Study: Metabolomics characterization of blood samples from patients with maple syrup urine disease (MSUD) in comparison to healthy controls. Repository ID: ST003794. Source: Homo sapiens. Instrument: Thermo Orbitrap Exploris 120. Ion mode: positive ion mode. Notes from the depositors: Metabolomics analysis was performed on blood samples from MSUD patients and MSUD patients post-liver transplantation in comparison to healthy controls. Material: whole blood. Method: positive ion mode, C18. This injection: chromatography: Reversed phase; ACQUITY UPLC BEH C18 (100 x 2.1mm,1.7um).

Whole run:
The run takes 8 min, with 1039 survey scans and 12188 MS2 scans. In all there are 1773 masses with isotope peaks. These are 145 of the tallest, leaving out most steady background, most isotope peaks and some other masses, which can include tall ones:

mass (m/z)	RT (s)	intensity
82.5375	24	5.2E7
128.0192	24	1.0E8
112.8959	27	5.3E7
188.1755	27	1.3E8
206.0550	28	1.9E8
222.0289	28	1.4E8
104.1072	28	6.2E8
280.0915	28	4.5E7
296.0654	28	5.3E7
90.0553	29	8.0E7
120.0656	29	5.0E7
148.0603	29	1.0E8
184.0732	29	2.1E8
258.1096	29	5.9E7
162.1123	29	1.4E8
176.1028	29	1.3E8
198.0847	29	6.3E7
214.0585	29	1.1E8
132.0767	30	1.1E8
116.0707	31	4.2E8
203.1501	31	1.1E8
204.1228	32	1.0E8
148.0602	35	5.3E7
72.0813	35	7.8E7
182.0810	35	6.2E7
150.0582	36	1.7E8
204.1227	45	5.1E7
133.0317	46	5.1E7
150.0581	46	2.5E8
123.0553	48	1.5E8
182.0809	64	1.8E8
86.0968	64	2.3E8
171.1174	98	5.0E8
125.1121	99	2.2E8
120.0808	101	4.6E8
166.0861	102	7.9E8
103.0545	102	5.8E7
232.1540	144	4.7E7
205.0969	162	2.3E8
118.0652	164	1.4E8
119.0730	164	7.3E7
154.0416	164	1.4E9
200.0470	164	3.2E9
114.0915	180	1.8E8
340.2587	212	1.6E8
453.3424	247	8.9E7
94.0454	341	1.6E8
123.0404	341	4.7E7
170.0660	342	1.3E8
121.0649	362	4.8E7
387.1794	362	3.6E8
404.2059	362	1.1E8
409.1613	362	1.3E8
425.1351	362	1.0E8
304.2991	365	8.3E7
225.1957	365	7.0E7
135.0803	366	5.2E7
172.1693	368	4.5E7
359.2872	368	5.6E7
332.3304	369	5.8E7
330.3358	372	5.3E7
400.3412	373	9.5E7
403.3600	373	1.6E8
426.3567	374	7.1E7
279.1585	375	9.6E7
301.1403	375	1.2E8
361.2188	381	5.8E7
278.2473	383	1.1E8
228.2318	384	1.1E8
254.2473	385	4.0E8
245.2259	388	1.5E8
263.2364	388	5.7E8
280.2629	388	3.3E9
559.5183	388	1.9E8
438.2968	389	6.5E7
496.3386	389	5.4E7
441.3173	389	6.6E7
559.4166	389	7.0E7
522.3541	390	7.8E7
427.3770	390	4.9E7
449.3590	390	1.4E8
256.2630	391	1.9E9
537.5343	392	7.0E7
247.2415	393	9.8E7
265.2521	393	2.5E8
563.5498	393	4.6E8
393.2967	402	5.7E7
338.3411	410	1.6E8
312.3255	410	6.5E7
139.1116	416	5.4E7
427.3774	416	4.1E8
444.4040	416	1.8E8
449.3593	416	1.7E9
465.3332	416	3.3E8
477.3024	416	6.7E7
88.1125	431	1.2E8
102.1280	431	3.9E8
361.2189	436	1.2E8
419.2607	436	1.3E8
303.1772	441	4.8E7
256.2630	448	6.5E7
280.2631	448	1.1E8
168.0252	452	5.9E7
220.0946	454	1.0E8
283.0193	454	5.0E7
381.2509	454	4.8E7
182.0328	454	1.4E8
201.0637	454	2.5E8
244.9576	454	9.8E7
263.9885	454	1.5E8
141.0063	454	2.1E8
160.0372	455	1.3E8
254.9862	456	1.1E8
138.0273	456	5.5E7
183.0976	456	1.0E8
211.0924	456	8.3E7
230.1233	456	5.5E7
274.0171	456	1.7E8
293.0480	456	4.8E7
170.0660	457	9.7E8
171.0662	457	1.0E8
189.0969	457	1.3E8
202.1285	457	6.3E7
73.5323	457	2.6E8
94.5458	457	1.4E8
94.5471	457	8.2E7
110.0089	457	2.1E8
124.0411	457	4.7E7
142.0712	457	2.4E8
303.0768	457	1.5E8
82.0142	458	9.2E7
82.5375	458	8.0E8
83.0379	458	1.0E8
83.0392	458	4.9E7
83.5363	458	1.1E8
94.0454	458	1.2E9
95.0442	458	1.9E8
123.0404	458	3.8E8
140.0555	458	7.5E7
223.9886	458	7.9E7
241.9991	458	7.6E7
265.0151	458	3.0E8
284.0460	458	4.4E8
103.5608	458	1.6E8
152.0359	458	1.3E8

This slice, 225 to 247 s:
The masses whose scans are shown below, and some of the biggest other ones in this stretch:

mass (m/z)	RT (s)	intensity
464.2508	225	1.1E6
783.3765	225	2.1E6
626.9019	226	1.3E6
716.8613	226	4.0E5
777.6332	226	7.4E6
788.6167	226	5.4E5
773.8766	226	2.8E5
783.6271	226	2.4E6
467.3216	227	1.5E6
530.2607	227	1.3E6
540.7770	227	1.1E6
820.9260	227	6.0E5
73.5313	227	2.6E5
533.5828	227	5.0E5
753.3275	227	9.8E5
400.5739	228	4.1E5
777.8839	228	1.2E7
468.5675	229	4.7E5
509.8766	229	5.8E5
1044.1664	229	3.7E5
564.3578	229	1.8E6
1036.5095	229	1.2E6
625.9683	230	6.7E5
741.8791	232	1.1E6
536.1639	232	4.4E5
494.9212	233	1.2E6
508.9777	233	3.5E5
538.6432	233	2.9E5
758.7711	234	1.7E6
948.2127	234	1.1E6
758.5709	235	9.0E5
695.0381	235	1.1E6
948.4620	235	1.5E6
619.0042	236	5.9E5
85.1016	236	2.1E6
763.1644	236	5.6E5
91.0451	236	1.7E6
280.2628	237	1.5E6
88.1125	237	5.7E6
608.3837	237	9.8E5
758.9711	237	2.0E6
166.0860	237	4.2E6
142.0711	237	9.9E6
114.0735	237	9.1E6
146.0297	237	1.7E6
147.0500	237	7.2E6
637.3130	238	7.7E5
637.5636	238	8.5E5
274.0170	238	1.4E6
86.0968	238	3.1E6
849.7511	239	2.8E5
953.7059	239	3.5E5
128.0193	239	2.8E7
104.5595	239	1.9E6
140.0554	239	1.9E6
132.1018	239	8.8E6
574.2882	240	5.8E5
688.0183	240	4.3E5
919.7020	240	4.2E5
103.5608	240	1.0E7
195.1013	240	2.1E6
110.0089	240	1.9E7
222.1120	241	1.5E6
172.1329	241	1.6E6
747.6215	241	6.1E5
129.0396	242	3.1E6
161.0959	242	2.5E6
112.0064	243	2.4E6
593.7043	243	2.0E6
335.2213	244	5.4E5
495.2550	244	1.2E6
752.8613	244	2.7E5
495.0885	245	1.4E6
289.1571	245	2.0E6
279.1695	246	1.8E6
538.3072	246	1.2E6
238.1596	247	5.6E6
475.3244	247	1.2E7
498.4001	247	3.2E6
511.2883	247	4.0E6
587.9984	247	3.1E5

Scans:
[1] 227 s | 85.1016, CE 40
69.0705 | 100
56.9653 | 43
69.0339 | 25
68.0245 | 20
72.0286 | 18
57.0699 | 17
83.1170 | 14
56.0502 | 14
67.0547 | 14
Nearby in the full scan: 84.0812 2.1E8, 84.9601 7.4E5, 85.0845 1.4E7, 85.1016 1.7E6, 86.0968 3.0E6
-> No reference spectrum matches. Formula: undetermined. Small ions: 69.0705 C5H9+, 57.0699 C4H9+. The spectrum may be mixed.

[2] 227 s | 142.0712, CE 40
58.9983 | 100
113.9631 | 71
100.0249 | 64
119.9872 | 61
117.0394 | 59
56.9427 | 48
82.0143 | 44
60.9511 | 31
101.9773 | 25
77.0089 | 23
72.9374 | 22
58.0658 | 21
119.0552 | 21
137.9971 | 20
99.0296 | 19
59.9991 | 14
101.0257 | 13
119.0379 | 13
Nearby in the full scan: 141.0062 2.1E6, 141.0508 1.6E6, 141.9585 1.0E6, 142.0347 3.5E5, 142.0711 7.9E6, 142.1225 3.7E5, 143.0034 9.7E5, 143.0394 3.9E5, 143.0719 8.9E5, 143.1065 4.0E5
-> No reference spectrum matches. Formula: undetermined. Losses from the precursor: C3H6 to 100.0249.

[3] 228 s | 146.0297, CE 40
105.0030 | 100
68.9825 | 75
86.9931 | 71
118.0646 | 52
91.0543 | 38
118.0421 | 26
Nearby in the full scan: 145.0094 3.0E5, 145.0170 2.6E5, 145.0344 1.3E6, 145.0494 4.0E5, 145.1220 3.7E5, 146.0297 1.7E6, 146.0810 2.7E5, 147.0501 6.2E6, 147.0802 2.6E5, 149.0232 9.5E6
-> Probably not a sample metabolite as such: magnesium adduct ion, MgC3H8NO4+. Confidence 0.61.

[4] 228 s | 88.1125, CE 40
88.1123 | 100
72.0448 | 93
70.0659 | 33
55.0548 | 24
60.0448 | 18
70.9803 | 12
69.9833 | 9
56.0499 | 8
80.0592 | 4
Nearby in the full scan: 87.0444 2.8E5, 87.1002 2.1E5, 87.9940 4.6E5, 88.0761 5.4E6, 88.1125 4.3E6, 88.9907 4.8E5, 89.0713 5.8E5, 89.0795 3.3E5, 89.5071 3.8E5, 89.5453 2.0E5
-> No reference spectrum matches. Formula: undetermined. The spectrum may be mixed.

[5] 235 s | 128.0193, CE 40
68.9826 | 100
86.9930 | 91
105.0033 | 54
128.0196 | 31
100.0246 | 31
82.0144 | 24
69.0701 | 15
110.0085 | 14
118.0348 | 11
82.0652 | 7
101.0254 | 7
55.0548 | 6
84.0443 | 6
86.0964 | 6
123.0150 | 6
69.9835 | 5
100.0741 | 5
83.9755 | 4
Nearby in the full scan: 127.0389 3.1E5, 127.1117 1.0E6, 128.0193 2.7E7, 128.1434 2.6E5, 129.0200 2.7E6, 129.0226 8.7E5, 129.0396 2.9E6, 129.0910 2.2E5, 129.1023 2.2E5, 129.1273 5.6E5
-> Probably not a sample metabolite as such: magnesium adduct ion, MgC3H6NO3+. Confidence 0.82.

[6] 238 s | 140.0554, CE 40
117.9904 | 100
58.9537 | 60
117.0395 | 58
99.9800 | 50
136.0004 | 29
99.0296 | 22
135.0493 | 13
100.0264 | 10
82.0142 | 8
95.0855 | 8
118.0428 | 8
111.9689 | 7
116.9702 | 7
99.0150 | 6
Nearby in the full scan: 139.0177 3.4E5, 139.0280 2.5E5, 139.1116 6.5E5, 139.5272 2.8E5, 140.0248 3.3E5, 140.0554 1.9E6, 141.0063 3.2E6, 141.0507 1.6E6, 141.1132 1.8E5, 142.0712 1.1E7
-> Probably not a sample metabolite as such: magnesium adduct ion, MgC5H10NO2+. Confidence 0.67.

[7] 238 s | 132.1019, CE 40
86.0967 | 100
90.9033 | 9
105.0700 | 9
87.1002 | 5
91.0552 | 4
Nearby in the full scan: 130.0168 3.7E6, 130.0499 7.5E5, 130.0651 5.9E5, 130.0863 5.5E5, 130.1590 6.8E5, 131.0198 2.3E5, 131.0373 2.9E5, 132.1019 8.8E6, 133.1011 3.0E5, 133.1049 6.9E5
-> Likely formula C6H13NO2 ([M+H]+, ion C6H14NO2+). Confidence 0.92. Class: Carboxylic acids and derivatives. This scan alone may not settle the call.
Assigned peaks:
- 86.0967 C5H12N+ loss of CH2O2
Ranked candidates for C6H13NO2 [M+H]+:
- 2-(propylamino)propanoic acid, CCCNC(C)C(=O)O (9%)
- Leucine, CC(C)CC(N)C(=O)O (8%)
- something else (83%)

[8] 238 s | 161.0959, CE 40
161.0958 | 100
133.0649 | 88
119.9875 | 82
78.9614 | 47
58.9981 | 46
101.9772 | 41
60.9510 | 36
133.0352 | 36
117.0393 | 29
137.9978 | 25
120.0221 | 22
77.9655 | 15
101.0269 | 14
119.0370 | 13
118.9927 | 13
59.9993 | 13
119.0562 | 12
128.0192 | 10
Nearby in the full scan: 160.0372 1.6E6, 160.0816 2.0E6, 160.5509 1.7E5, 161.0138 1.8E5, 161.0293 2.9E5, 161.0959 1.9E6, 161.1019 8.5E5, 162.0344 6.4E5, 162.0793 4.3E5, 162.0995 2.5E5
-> Tentative composition C11H13O+. Some main peaks are unassigned, so the spectrum may be mixed.

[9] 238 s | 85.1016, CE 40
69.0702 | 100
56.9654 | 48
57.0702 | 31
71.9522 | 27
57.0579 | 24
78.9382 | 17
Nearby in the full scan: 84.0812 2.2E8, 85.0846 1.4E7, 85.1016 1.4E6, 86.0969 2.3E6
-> Tentative composition C6H13+. Confidence 0.80. The spectrum may be mixed.
Assigned peaks:
- 69.0702 C5H9+ loss of CH4
- 57.0702 C4H9+ loss of C2H4

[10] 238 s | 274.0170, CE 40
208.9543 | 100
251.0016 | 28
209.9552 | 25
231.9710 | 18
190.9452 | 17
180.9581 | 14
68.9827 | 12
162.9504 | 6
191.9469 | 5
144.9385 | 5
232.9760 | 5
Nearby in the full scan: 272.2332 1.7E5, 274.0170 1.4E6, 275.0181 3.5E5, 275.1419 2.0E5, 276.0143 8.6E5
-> Reads as inorganic or metal-containing ion. Confidence 0.80.

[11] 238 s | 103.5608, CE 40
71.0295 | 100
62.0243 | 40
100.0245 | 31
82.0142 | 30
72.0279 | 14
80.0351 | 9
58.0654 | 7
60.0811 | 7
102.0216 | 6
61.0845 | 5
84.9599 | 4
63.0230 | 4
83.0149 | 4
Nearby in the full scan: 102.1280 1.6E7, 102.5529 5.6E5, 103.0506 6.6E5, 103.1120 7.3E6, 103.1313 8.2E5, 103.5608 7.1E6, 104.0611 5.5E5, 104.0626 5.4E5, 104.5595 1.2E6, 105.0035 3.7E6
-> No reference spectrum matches. Formula: undetermined. The spectrum may be mixed.

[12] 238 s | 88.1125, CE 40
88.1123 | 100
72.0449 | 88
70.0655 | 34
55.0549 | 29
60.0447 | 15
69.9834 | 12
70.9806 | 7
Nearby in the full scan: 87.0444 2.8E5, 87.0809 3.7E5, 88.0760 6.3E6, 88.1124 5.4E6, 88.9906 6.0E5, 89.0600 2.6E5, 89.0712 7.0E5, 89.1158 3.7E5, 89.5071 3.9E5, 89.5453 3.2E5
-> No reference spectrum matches. Formula: undetermined. The spectrum may be mixed.

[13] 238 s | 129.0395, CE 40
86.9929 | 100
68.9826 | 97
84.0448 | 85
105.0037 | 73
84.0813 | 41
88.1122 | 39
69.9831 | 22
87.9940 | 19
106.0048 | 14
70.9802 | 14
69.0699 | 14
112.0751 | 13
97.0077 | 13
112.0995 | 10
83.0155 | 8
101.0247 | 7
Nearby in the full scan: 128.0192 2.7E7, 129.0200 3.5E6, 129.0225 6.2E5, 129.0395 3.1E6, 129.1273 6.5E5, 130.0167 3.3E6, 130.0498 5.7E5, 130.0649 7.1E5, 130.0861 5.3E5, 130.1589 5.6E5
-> Probably not a sample metabolite as such: magnesium adduct ion, MgC4H9O3+. Confidence 0.75. The spectrum may be mixed.

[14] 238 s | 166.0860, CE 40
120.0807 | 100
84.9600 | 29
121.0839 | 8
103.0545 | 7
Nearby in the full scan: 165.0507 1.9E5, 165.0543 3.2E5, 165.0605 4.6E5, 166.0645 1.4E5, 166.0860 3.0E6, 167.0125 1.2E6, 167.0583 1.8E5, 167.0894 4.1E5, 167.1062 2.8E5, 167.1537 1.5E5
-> [M+H]+ of C9H11NO2, probably Phenylalanine, NC(Cc1ccccc1)C(=O)O. Confidence 0.83.
Assigned peaks:
- 120.0807 C8H10N+ phenylalanine immonium
- 103.0545 C8H7+ loss of CH5NO2
Ranked candidates for C9H11NO2 [M+H]+:
- Phenylalanine, NC(Cc1ccccc1)C(=O)O (83%)
- something else (17%)

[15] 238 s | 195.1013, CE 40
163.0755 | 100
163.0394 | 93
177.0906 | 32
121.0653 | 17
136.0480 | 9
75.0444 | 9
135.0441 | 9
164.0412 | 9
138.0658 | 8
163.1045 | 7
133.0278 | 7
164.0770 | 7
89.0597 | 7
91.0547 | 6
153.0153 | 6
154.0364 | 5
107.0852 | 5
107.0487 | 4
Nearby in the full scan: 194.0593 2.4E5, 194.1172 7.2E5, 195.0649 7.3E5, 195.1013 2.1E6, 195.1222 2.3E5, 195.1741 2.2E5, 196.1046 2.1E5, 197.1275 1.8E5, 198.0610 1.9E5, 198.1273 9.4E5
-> Likely formula C11H14O3 ([M+H]+, ion C11H15O3+). Confidence 0.86.
Assigned peaks:
- 177.0906 C11H13O2+ loss of H2O
- 163.0755 C10H11O2+ loss of CH4O
- 135.0441 C8H7O2+ loss of C3H8O
- 133.0278 C8H5O2+
- 121.0653 C8H9O+ loss of C3H6O2
- 107.0852 C8H11+ loss of C3H4O3
- 107.0487 C7H7O+ loss of C4H8O2
- 91.0547 C7H7+ loss of C4H8O3
- 75.0444 C3H7O2+ loss of C8H8O
Ranked candidates for C11H14O3 [M+H]+:
- 3,3-dimethoxy-1-phenylpropan-1-one, COC(CC(=O)c1ccccc1)OC (11%)
- 1-[3-(dimethoxymethyl)phenyl]ethanone, COC(OC)c1cccc(C(C)=O)c1 (5%)
- 1-[4-(dimethoxymethyl)phenyl]ethanone, COC(OC)c1ccc(C(C)=O)cc1 (3%)
- something else (81%)

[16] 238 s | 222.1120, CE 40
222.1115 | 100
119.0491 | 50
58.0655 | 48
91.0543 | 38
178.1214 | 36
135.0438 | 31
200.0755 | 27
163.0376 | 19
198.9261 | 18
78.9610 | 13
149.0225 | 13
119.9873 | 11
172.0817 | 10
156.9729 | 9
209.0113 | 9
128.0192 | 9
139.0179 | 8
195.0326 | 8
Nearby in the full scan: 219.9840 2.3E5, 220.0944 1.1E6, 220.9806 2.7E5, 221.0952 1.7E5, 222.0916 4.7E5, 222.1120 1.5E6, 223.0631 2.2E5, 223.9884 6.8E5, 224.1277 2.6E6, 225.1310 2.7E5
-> Tentative composition C12H16NO3+. The call may need more than this one scan. Confidence 0.84.
Assigned peaks:
- 222.1115 C12H16NO3+ (precursor)
- 149.0225 C8H5O3+ loss of C4H11N
- 135.0438 C8H7O2+ loss of C4H9NO
- 119.0491 C8H7O+ loss of C4H9NO2
- 91.0543 C7H7+ loss of C5H9NO3
- 58.0655 C3H8N+ loss of C9H8O3
Ranked candidates for C12H16NO3 [M]+:
- C[N+](C)(C)CC(=O)c1ccc(C(=O)O)cc1 (in silico) (10%)
- something else (90%)

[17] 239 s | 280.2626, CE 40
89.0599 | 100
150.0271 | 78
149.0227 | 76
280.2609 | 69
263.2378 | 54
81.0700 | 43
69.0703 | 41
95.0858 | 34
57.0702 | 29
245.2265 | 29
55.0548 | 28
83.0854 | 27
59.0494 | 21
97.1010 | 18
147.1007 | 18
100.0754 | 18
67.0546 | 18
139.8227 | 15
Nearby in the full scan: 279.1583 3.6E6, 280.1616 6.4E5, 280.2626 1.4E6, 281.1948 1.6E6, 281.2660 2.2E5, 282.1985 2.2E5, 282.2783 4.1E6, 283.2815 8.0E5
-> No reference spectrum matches. Formula: undetermined. Losses from the precursor: NH3 to 263.2378, H2O + NH3 to 245.2265. Small ions: 100.0754 C5H10NO+, 97.1010 C7H13+, 95.0858 C7H11+, 83.0854 C6H11+, 81.0700 C6H9+, 69.0703 C5H9+, 67.0546 C5H7+, 59.0494 C3H7O+, 57.0702 C4H9+, 55.0548 C4H7+.

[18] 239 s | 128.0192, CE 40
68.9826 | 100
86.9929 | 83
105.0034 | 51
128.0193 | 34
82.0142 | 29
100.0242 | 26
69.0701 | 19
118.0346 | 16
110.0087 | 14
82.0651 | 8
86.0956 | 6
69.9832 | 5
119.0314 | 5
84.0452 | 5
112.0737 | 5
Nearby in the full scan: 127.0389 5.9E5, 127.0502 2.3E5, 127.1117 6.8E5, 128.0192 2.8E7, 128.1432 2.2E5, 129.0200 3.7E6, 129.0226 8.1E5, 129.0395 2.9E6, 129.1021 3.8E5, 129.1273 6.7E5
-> Probably not a sample metabolite as such: magnesium adduct ion, MgC3H6NO3+. Confidence 0.82.

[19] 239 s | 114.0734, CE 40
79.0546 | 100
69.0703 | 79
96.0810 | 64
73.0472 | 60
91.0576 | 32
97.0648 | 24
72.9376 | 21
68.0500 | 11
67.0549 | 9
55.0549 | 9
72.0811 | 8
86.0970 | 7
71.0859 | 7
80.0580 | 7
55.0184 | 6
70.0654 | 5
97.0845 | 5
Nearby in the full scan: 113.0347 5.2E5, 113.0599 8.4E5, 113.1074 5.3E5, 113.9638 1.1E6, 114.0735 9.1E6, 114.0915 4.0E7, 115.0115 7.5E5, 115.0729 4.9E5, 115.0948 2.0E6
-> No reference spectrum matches. Formula: undetermined. The spectrum may be mixed.

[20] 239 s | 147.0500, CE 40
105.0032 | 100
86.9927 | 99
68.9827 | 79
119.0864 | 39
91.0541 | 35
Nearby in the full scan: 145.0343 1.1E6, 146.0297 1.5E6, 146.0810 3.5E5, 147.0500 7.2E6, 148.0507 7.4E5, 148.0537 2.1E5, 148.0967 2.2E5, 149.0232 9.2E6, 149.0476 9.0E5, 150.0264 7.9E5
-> Probably not a sample metabolite as such: magnesium adduct ion, MgC4H11O4+. Confidence 0.61.

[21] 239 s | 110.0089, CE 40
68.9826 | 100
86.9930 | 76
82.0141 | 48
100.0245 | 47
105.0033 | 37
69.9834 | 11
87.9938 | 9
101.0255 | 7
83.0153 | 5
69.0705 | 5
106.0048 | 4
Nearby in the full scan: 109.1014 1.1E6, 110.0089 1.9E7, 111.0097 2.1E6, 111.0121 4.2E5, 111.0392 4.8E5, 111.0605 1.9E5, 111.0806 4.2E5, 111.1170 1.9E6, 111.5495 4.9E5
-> Probably not a sample metabolite as such: magnesium adduct ion, MgC3H4NO2+. Confidence 0.88.

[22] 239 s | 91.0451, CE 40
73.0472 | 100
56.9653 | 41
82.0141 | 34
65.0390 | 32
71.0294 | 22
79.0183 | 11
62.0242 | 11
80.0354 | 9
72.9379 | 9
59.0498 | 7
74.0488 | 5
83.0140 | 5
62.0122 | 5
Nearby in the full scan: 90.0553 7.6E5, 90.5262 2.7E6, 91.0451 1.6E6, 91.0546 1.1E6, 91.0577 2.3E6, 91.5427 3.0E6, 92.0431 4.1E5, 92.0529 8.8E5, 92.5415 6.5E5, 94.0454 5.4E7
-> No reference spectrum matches. Formula: undetermined. The spectrum may be mixed.

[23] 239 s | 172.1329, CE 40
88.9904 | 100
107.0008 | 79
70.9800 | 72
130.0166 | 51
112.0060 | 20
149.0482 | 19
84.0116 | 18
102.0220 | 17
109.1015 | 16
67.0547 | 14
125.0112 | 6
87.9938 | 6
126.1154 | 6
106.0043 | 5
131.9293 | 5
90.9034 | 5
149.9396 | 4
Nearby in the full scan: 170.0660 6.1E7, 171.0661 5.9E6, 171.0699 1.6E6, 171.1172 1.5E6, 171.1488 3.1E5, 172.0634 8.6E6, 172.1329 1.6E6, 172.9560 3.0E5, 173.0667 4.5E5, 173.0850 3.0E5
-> Likely formula C9H14O2 ([M+NH4]+, ion C9H18NO2+). Some main peaks are unassigned, so the spectrum may be mixed. The spectrum may be mixed.

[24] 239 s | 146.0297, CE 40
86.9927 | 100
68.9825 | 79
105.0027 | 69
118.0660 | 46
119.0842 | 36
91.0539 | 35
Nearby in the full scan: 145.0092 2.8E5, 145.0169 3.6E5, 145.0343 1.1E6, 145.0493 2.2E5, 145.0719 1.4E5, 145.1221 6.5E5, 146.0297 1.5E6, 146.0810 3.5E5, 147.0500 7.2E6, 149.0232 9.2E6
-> Probably not a sample metabolite as such: magnesium adduct ion, MgC3H8NO4+. Confidence 0.61.

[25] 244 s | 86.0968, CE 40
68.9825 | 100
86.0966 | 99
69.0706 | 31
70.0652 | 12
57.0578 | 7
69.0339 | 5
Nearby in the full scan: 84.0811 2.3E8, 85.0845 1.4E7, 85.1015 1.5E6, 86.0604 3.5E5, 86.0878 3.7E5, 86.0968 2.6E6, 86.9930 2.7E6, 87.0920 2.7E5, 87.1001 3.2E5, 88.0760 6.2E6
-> Likely formula C5H11N ([M+H]+, ion C5H12N+).

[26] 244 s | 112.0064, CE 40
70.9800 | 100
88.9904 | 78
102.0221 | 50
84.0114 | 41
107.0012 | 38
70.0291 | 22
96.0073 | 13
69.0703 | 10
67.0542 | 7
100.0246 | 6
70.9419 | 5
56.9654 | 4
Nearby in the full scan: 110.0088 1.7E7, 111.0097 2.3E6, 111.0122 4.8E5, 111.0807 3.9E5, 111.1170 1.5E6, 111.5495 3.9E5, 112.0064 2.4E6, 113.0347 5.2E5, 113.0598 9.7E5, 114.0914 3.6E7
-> Probably not a sample metabolite as such: calcium adduct ion, CaC3H6NO+. Confidence 0.65.

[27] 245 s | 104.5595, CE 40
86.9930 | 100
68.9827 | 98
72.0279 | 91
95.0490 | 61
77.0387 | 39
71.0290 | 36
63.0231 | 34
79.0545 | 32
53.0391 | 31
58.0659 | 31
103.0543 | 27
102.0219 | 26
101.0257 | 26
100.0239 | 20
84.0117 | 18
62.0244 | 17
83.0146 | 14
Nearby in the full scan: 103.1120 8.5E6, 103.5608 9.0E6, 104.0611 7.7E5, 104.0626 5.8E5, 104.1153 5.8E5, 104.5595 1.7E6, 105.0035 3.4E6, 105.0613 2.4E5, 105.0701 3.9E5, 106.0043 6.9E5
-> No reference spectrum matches. Formula: undetermined. The spectrum may be mixed.

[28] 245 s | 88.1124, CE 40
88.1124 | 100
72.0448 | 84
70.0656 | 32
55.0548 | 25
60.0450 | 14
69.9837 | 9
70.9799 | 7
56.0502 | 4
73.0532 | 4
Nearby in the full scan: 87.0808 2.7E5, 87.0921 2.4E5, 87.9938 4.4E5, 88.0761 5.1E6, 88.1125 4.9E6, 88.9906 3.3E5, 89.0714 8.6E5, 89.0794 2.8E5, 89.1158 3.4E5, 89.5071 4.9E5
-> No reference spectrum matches. Formula: undetermined. The spectrum may be mixed.

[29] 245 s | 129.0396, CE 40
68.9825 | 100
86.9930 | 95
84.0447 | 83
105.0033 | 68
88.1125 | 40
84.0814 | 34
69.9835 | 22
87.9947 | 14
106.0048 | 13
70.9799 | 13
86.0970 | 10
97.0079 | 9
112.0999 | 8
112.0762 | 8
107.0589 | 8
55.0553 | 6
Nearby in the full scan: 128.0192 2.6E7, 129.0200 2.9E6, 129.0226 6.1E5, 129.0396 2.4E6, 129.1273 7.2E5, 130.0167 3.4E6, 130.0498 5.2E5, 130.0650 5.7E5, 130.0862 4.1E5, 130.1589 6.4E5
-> Probably not a sample metabolite as such: magnesium adduct ion, MgC4H9O3+. Confidence 0.75. The spectrum may be mixed.

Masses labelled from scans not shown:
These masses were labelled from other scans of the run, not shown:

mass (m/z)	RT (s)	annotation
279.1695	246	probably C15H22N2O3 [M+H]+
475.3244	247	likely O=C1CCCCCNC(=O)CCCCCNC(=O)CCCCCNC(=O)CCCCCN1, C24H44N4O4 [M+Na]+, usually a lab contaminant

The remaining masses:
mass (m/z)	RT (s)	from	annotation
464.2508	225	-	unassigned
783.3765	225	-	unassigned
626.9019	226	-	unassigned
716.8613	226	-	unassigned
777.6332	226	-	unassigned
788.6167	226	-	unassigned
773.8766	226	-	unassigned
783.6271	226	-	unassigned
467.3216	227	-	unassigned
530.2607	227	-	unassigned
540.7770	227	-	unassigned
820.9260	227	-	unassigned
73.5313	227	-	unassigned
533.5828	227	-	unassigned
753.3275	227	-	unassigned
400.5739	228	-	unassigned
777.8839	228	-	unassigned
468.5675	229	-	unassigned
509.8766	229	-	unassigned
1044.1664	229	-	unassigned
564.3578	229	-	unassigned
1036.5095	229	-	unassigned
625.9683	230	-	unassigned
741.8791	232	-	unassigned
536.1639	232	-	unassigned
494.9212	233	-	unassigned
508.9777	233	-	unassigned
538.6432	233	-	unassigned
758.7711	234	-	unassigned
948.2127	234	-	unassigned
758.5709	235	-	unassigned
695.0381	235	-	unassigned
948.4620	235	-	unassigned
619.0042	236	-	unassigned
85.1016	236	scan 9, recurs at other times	tentatively C6H13+ (the spectrum may be mixed) (perhaps background, or a peak's tail)
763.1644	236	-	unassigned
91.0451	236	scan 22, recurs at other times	unassigned (perhaps background, or a peak's tail)
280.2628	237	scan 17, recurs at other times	unassigned (perhaps background, or a peak's tail)
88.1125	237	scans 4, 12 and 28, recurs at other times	unassigned (perhaps background, or a peak's tail)
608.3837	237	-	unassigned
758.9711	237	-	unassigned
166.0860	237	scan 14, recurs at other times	likely Phenylalanine, C9H11NO2 [M+H]+ (perhaps background, or a peak's tail)
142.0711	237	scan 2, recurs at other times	unassigned (perhaps background, or a peak's tail)
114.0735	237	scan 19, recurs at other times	unassigned (perhaps background, or a peak's tail)
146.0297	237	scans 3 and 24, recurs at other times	probably a magnesium adduct ion (perhaps background, or a peak's tail)
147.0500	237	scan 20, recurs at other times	probably a magnesium adduct ion (perhaps background, or a peak's tail)
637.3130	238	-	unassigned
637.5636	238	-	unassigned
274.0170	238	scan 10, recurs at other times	probably an inorganic or metal-containing ion (perhaps background, or a peak's tail)
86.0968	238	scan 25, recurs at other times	probably C5H11N [M+H]+ (perhaps background, or a peak's tail)
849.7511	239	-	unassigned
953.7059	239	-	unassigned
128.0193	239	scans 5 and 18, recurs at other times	probably a magnesium adduct ion (perhaps background, or a peak's tail)
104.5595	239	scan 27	unassigned
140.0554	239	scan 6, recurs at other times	probably a magnesium adduct ion (perhaps background, or a peak's tail)
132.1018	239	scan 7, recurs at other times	probably C6H13NO2 [M+H]+ (perhaps background, or a peak's tail)
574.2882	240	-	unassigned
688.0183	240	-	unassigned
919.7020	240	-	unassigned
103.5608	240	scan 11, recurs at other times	unassigned (perhaps background, or a peak's tail)
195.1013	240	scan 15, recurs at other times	probably C11H14O3 [M+H]+ (perhaps background, or a peak's tail)
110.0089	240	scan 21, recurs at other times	probably a magnesium adduct ion (perhaps background, or a peak's tail)
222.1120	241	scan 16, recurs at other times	tentatively C12H16NO3+ (perhaps background, or a peak's tail)
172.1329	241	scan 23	probably C9H14O2 [M+NH4]+ (the spectrum may be mixed)
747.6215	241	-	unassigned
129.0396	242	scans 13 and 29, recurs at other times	probably a magnesium adduct ion (perhaps background, or a peak's tail)
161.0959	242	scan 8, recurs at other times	tentatively C11H13O+ (the spectrum may be mixed) (perhaps background, or a peak's tail)
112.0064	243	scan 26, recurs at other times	probably a calcium adduct ion (perhaps background, or a peak's tail)
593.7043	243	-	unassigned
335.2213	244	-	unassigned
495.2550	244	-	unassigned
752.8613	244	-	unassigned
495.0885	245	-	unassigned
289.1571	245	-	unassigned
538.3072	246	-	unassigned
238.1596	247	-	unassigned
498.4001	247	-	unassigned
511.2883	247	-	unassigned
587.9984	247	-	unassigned